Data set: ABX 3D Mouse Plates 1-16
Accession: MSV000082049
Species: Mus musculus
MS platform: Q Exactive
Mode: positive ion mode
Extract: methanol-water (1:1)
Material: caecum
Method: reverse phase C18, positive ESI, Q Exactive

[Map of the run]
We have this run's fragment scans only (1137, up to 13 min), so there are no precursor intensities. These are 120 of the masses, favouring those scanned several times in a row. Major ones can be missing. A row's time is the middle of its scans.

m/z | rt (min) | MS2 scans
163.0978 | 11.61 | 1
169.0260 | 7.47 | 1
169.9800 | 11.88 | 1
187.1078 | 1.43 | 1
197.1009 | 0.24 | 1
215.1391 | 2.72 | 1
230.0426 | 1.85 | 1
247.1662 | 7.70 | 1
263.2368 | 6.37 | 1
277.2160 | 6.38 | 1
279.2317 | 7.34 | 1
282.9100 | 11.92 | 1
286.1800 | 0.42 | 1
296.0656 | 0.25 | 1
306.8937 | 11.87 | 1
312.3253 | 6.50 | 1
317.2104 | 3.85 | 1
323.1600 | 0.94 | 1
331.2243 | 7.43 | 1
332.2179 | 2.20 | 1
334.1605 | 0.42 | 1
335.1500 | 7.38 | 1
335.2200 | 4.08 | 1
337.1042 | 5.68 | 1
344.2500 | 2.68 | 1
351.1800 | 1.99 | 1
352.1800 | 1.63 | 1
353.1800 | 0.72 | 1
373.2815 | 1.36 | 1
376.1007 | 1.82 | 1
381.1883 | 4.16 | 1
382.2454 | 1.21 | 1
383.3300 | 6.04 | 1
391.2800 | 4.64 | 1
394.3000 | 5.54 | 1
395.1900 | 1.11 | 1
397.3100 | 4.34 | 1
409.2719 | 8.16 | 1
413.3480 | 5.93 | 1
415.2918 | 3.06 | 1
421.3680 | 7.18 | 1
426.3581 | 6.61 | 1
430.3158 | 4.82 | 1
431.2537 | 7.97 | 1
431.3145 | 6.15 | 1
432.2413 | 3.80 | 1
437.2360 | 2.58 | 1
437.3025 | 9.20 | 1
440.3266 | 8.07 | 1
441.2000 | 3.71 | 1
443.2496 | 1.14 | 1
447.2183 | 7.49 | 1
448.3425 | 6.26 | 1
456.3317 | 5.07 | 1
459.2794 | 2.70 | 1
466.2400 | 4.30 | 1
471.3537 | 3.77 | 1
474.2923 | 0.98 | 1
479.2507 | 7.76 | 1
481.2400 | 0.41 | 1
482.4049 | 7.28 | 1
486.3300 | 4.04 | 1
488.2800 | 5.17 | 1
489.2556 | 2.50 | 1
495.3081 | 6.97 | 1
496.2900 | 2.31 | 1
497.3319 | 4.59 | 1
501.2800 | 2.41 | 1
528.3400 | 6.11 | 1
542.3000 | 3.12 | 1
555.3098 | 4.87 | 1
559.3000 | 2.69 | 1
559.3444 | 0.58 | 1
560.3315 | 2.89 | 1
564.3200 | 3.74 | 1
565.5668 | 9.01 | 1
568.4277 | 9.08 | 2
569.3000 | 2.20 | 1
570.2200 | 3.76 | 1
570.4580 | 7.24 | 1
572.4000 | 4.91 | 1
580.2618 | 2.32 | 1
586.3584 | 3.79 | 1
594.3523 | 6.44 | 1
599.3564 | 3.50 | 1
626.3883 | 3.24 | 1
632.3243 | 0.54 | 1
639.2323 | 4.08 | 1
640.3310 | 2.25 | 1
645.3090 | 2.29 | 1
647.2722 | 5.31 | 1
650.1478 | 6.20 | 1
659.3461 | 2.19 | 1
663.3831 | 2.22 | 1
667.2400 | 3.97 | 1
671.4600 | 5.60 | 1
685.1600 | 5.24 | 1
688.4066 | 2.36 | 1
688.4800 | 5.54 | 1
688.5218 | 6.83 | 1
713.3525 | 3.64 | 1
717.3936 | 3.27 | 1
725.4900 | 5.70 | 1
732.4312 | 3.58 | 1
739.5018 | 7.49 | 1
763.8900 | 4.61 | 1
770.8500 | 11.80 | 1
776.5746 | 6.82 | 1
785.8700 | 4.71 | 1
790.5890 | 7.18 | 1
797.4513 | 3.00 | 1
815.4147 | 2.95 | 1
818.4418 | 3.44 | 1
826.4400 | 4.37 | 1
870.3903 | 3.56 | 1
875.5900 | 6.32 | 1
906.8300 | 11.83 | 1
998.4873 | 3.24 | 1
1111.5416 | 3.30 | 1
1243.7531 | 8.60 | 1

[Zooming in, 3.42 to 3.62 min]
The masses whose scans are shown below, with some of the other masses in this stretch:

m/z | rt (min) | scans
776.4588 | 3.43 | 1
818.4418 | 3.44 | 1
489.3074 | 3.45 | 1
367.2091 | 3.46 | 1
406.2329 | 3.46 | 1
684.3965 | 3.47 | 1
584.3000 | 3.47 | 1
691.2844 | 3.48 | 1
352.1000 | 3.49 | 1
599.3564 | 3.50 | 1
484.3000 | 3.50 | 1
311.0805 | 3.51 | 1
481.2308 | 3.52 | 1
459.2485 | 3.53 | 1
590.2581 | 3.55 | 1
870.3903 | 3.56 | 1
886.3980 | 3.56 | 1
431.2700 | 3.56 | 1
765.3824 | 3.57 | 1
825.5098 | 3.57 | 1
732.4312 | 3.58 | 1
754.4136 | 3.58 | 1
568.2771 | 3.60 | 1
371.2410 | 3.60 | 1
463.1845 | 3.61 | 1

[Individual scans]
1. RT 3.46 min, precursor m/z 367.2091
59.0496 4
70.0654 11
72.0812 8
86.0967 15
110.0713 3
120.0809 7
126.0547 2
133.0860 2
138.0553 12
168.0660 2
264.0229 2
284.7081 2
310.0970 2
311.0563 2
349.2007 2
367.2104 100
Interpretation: By mass alone: 138.0553 C7H8NO2+, 133.0860 C6H13O3+, 120.0809 C8H10N+, 110.0713 C5H8N3+, 86.0967 C5H12N+, 72.0812 C4H10N+, 70.0654 C4H8N+, 59.0496 C3H7O+. Possible markers: 120.0809 (phenylalanine immonium), 110.0713 (histidine immonium), 86.0967 (leucine or isoleucine immonium). Tentative formulas, best first: C16H27N6O4+ 0.28.

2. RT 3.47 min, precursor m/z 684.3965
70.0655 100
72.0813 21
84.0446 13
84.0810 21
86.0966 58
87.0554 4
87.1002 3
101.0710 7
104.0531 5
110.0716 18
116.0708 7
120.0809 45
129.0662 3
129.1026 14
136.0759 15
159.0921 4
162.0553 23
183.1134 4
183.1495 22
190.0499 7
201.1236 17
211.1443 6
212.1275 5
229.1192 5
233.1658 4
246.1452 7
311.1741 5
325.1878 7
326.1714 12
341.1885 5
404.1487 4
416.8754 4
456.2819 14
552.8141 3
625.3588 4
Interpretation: Ion C31H54N7O10+, likely [M+H]+ of C31H53N7O10; structure open. A better scan would help confirm this.
Annotated peaks:
- 233.1658: C14H21N2O+
- 212.1275: C11H18NO3+
- 211.1443: C11H19N2O2+
- 201.1236: C9H17N2O3+
- 190.0499: C10H8NO3+
- 183.1495: C10H19N2O+
- 183.1134: C9H15N2O2+
- 162.0553: C9H8NO2+
- 136.0759: C8H10NO+
- 120.0809: C8H10N+
- 116.0708: C5H10NO2+
- 110.0716: C5H8N3+
- 101.0710: C4H9N2O+
- 87.0554: C3H7N2O+
- 86.0966: C5H12N+
- 84.0810: C5H10N+
- 84.0446: C4H6NO+
- 72.0813: C4H10N+
- 70.0655: C4H8N+

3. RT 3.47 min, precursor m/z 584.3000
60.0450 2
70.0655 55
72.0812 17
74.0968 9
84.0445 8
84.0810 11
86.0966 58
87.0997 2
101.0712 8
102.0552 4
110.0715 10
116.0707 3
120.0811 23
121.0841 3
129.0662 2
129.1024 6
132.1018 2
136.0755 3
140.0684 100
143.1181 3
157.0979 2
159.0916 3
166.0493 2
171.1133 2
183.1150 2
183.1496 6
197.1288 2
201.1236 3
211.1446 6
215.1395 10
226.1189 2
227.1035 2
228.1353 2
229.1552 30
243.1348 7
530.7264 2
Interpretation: By mass alone: 120.0811 C8H10N+, 101.0712 C4H9N2O+, 86.0966 C5H12N+, 84.0810 C5H10N+, 84.0445 C4H6NO+, 74.0968 C4H12N+, 72.0812 C4H10N+, 70.0655 C4H8N+. Possible markers: 120.0811 (phenylalanine immonium), 86.0966 (leucine or isoleucine immonium), 70.0655 (proline immonium).

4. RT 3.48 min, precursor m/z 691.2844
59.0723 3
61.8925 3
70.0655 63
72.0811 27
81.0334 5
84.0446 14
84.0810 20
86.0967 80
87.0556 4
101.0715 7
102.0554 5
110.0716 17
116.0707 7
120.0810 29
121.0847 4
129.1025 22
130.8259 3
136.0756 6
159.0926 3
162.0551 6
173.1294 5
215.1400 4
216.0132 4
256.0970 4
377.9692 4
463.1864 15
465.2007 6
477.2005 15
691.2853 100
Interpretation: Tentative composition C35H44N2NaO11+. Another ion of the same compound would help confirm this.
Annotated peaks:
- 691.2853: C35H44N2NaO11+ precursor
- 256.0970: C15H14NO3+
- 216.0132: C7H6NO7+
- 162.0551: C9H8NO2+
- 136.0756: C8H10NO+
- 120.0810: C8H10N+
- 116.0707: C5H10NO2+
- 102.0554: C4H8NO2+
- 101.0715: C4H9N2O+
- 87.0556: C3H7N2O+
- 86.0967: C5H12N+
- 84.0810: C5H10N+
- 84.0446: C4H6NO+
- 81.0334: C5H5O+
- 72.0811: C4H10N+
- 70.0655: C4H8N+

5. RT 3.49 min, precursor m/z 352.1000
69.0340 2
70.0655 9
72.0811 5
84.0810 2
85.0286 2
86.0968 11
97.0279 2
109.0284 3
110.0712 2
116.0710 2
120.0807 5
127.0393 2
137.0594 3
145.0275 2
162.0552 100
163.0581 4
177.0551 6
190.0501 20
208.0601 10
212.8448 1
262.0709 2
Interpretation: Ion formula C16H18NO8+; adduct and structure open.
Annotated peaks:
- 208.0601: C10H10NO4+
- 190.0501: C10H8NO3+
- 177.0551: C10H9O3+
- 162.0552: C9H8NO2+
- 120.0807: C8H10N+
- 86.0968: C5H12N+
- 72.0811: C4H10N+
- 70.0655: C4H8N+

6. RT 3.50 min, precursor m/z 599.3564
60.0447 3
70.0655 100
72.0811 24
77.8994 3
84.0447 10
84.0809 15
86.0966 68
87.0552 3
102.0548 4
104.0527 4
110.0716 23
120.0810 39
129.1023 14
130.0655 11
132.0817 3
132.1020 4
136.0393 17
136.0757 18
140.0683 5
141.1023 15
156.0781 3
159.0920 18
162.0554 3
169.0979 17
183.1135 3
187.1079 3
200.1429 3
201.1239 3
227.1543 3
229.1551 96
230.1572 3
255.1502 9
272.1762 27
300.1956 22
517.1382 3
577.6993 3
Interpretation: Ion C31H47N6O6+, likely [M+H]+ of C31H46N6O6; structure open. Class: Polypeptides.
Annotated peaks:
- 300.1956: C19H26NO2+
- 272.1762: C16H22N3O+
- 255.1502: C16H19N2O+
- 229.1551: C11H21N2O3+
- 169.0979: C8H13N2O2+
- 159.0920: C10H11N2+
- 141.1023: C7H13N2O+
- 136.0757: C8H10NO+
- 136.0393: C7H6NO2+
- 130.0655: C9H8N+
- 120.0810: C8H10N+
- 110.0716: C5H8N3+
- 86.0966: C5H12N+
- 84.0809: C5H10N+
- 84.0447: C4H6NO+
- 72.0811: C4H10N+
- 70.0655: C4H8N+

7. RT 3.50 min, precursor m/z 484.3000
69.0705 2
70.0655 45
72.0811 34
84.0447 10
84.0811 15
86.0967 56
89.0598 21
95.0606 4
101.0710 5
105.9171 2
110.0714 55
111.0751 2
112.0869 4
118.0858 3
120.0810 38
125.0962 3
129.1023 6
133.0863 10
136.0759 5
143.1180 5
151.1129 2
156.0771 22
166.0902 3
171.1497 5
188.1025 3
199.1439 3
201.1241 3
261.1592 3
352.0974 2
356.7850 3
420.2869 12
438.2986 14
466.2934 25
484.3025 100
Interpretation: Tentative composition C24H42N3O7+. A better scan would help confirm this.
Annotated peaks:
- 484.3025: C24H42N3O7+ precursor
- 466.2934: C24H40N3O6+
- 438.2986: C23H40N3O5+
- 420.2869: C23H38N3O4+
- 261.1592: C15H21N2O2+
- 201.1241: C9H17N2O3+
- 199.1439: C10H19N2O2+
- 188.1025: C7H14N3O3+
- 171.1497: C9H19N2O+
- 156.0771: C6H10N3O2+
- 151.1129: C10H15O+
- 143.1180: C7H15N2O+
- 136.0759: C8H10NO+
- 125.0962: C8H13O+
- 120.0810: C8H10N+
- 118.0858: C5H12NO2+
- 112.0869: C5H10N3+
- 110.0714: C5H8N3+
- 101.0710: C4H9N2O+
- 95.0606: C5H7N2+
- 86.0967: C5H12N+
- 84.0811: C5H10N+
- 84.0447: C4H6NO+
- 72.0811: C4H10N+
- 70.0655: C4H8N+

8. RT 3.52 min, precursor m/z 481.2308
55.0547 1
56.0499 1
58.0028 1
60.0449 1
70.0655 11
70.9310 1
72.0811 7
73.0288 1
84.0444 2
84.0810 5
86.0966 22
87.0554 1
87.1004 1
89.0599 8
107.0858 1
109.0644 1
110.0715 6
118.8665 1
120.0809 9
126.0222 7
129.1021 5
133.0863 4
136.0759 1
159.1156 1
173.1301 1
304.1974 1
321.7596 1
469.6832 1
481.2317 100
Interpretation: Ion C25H34N2NaO6+, likely [M+Na]+ of C25H34N2O6; structure open. Class: Phenols. Another ion of the same compound would help confirm this.
Annotated peaks:
- 481.2317: C25H34N2NaO6+ precursor
- 136.0759: C8H10NO+
- 120.0809: C8H10N+
- 86.0966: C5H12N+
- 84.0810: C5H10N+
- 84.0444: C4H6NO+
- 73.0288: C3H5O2+
- 72.0811: C4H10N+
- 70.0655: C4H8N+
- 60.0449: C2H6NO+
- 56.0499: C3H6N+
- 55.0547: C4H7+

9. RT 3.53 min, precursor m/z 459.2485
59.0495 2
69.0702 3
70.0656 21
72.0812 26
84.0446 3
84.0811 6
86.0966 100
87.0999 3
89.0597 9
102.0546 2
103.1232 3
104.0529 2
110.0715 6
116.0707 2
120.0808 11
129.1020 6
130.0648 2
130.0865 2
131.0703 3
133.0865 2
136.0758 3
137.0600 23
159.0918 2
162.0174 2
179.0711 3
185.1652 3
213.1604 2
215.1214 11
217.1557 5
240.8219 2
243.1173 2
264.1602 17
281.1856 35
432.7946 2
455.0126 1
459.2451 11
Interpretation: Comes out with scan 8, and the two masses fit one molecule, C25H34N2O6, as [M+Na]+ there and [M+H]+ here. So this ion is probably C25H35N2O6+.
Annotated peaks:
- 459.2451: C25H35N2O6+ precursor
- 281.1856: C15H25N2O3+
- 264.1602: C15H22NO3+
- 217.1557: C10H21N2O3+
- 137.0600: C8H9O2+
- 120.0808: C8H10N+
- 86.0966: C5H12N+
- 84.0811: C5H10N+
- 72.0812: C4H10N+
- 70.0656: C4H8N+
Structure candidates for C25H34N2O6 [M+H]+, most likely first:
- COc1cc(CCC(=O)NCCCCCNC(=O)CCc2ccc(O)c(OC)c2)ccc1O (in silico) 0.16
- COc1ccc(CCC(=O)NCCCCCNC(=O)CCc2ccc(OC)c(O)c2)cc1O (in silico) 0.04
- none of these 0.80

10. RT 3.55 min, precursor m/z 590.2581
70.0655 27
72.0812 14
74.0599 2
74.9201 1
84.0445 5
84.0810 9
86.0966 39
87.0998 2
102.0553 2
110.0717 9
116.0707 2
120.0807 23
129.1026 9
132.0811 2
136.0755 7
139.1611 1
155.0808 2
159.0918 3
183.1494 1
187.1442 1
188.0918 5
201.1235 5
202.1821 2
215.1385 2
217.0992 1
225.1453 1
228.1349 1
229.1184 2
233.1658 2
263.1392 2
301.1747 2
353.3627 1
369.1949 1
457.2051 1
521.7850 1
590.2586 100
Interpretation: By mass alone: 159.0918 C10H11N2+, 120.0807 C8H10N+, 116.0707 C5H10NO2+, 102.0553 C4H8NO2+, 86.0966 C5H12N+, 84.0810 C5H10N+, 84.0445 C4H6NO+, 74.0599 C3H8NO+, 72.0812 C4H10N+, 70.0655 C4H8N+. Possible markers: 120.0807 (phenylalanine immonium), 86.0966 (leucine or isoleucine immonium), 84.0810 (lysine or pipecolate immonium).

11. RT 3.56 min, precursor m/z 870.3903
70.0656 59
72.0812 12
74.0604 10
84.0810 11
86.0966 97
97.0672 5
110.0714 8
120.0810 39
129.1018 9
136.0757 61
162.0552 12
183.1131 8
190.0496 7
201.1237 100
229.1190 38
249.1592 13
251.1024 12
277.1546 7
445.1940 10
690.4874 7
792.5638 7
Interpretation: Tentative composition C38H60N7O14S+.
Annotated peaks:
- 277.1546: C15H21N2O3+
- 251.1024: C12H15N2O4+
- 249.1592: C14H21N2O2+
- 201.1237: C9H17N2O3+
- 190.0496: C10H8NO3+
- 183.1131: C9H15N2O2+
- 136.0757: C8H10NO+
- 120.0810: C8H10N+
- 110.0714: C5H8N3+
- 86.0966: C5H12N+
- 84.0810: C5H10N+
- 74.0604: C3H8NO+
- 72.0812: C4H10N+
- 70.0656: C4H8N+

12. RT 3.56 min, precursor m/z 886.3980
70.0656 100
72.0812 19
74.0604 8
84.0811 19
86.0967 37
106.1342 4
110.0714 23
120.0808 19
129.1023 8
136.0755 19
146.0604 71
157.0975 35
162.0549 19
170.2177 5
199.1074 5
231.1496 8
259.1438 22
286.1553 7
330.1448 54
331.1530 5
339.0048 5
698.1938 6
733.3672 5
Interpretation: By mass alone: 157.0975 C7H13N2O2+, 120.0808 C8H10N+, 110.0714 C5H8N3+, 86.0967 C5H12N+, 84.0811 C5H10N+, 74.0604 C3H8NO+, 72.0812 C4H10N+, 70.0656 C4H8N+. Possible markers: 120.0808 (phenylalanine immonium), 110.0714 (histidine immonium), 86.0967 (leucine or isoleucine immonium).

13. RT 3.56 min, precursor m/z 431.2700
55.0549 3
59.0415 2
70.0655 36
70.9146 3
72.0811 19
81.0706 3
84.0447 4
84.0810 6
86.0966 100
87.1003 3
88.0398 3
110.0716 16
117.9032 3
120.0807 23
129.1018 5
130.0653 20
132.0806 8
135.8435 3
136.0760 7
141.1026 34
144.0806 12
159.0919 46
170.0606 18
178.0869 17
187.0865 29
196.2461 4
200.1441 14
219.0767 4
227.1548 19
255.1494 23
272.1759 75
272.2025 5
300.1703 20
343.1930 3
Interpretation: By mass alone: 159.0919 C10H11N2+, 144.0806 C10H10N+, 141.1026 C7H13N2O+, 136.0760 C8H10NO+, 132.0806 C9H10N+, 130.0653 C9H8N+, 120.0807 C8H10N+, 86.0966 C5H12N+, 84.0810 C5H10N+, 72.0811 C4H10N+, 70.0655 C4H8N+. Possible markers: 159.0919 (tryptophan immonium), 130.0653 (indole methylene), 120.0807 (phenylalanine immonium). Tentative formulas, best first: C28H35N2O2+ 0.35.

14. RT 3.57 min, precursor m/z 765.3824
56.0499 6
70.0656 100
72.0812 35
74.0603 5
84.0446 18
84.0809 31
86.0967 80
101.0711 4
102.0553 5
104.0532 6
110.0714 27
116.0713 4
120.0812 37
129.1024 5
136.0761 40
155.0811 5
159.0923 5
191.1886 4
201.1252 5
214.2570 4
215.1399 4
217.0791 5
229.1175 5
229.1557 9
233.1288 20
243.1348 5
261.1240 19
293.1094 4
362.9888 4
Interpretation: By mass alone: 159.0923 C10H11N2+, 136.0761 C8H10NO+, 120.0812 C8H10N+, 110.0714 C5H8N3+, 102.0553 C4H8NO2+, 86.0967 C5H12N+, 84.0809 C5H10N+, 84.0446 C4H6NO+, 72.0812 C4H10N+, 70.0656 C4H8N+, 56.0499 C3H6N+. Possible markers: 136.0761 (tyrosine immonium), 120.0812 (phenylalanine immonium), 110.0714 (histidine immonium).

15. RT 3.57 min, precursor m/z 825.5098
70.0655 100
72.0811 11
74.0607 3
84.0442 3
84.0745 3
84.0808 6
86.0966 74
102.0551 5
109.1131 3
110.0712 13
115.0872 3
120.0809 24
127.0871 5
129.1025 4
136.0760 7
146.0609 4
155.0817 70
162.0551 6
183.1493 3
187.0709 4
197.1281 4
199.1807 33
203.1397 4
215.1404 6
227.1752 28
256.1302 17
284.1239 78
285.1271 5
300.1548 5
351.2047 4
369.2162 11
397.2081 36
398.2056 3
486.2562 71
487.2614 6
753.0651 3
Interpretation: Tentative composition C39H69N8O11+.
Annotated peaks:
- 486.2562: C21H36N5O8+
- 300.1548: C13H22N3O5+
- 284.1239: C12H18N3O5+
- 227.1752: C12H23N2O2+
- 215.1404: C10H19N2O3+
- 199.1807: C11H23N2O+
- 162.0551: C9H8NO2+
- 155.0817: C7H11N2O2+
- 146.0609: C9H8NO+
- 136.0760: C8H10NO+
- 127.0871: C6H11N2O+
- 120.0809: C8H10N+
- 110.0712: C5H8N3+
- 102.0551: C4H8NO2+
- 86.0966: C5H12N+
- 84.0808: C5H10N+
- 72.0811: C4H10N+
- 70.0655: C4H8N+

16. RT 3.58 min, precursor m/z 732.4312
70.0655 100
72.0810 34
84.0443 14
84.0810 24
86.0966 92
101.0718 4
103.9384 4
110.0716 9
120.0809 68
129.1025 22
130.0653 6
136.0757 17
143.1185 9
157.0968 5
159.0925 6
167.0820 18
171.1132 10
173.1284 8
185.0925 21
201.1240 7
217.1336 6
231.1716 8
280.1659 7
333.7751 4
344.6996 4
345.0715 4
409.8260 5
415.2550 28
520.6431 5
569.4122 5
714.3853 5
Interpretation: Ion C36H58N7O9+, likely [M+H]+ of C36H57N7O9; structure open. A better scan would help confirm this.
Annotated peaks:
- 415.2550: C19H35N4O6+
- 280.1659: C14H22N3O3+
- 231.1716: C11H23N2O3+
- 217.1336: C13H17N2O+
- 201.1240: C9H17N2O3+
- 185.0925: C8H13N2O3+
- 173.1284: C8H17N2O2+
- 171.1132: C8H15N2O2+
- 167.0820: C8H11N2O2+
- 159.0925: C10H11N2+
- 157.0968: C7H13N2O2+
- 143.1185: C7H15N2O+
- 136.0757: C8H10NO+
- 130.0653: C9H8N+
- 120.0809: C8H10N+
- 110.0716: C5H8N3+
- 86.0966: C5H12N+
- 84.0810: C5H10N+
- 84.0443: C4H6NO+
- 72.0810: C4H10N+
- 70.0655: C4H8N+

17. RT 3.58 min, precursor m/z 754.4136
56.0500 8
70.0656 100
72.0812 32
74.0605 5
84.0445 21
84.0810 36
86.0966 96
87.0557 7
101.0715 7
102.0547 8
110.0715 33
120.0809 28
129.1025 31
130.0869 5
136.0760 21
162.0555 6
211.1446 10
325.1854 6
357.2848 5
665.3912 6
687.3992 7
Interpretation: Elutes with scan 16, and together they fit one molecule, C36H57N7O9, as [M+H]+ there and [M+Na]+ here. That would make the ion C36H57N7NaO9+.
Annotated peaks:
- 211.1446: C11H19N2O2+
- 162.0555: C9H8NO2+
- 136.0760: C8H10NO+
- 130.0869: C6H12NO2+
- 120.0809: C8H10N+
- 110.0715: C5H8N3+
- 102.0547: C4H8NO2+
- 101.0715: C4H9N2O+
- 87.0557: C3H7N2O+
- 86.0966: C5H12N+
- 84.0810: C5H10N+
- 84.0445: C4H6NO+
- 74.0605: C3H8NO+
- 72.0812: C4H10N+
- 70.0656: C4H8N+
- 56.0500: C3H6N+

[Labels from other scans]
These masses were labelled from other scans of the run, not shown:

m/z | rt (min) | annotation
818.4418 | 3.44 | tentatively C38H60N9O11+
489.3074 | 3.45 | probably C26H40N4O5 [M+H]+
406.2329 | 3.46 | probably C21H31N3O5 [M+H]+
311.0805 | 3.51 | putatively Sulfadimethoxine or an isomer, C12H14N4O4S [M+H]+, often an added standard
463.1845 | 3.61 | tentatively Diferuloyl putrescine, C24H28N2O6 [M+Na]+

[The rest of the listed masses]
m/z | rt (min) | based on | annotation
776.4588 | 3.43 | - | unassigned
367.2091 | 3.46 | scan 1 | unassigned
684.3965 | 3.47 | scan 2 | probably C31H53N7O10 [M+H]+
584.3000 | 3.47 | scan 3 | unassigned
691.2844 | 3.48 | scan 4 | tentatively C35H44N2NaO11+
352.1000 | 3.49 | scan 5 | C16H18NO8+
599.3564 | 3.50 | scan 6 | probably C31H46N6O6 [M+H]+
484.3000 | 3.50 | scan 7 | tentatively C24H42N3O7+
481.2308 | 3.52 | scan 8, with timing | probably [M+Na]+ of the molecule that gives 459.2485 (C25H34N2O6)
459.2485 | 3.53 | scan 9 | probably C25H34N2O6 [M+H]+
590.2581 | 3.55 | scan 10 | unassigned
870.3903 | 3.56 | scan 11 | tentatively C38H60N7O14S+
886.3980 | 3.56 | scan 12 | unassigned
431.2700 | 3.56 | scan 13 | unassigned
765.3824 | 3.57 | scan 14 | unassigned
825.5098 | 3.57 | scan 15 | tentatively C39H69N8O11+
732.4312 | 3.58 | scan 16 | probably C36H57N7O9 [M+H]+
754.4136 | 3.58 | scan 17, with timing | probably [M+Na]+ of the molecule that gives 732.4312 (C36H57N7O9)
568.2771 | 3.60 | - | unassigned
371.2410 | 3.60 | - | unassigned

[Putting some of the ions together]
- At 3.53 min, 2 masses probably come from one molecule, C25H34N2O6: 459.2485 [M+H]+ and 481.2308 [M+Na]+.
- At 3.58 min, 2 masses probably come from one molecule, C36H57N7O9: 732.4312 [M+H]+ and 754.4136 [M+Na]+.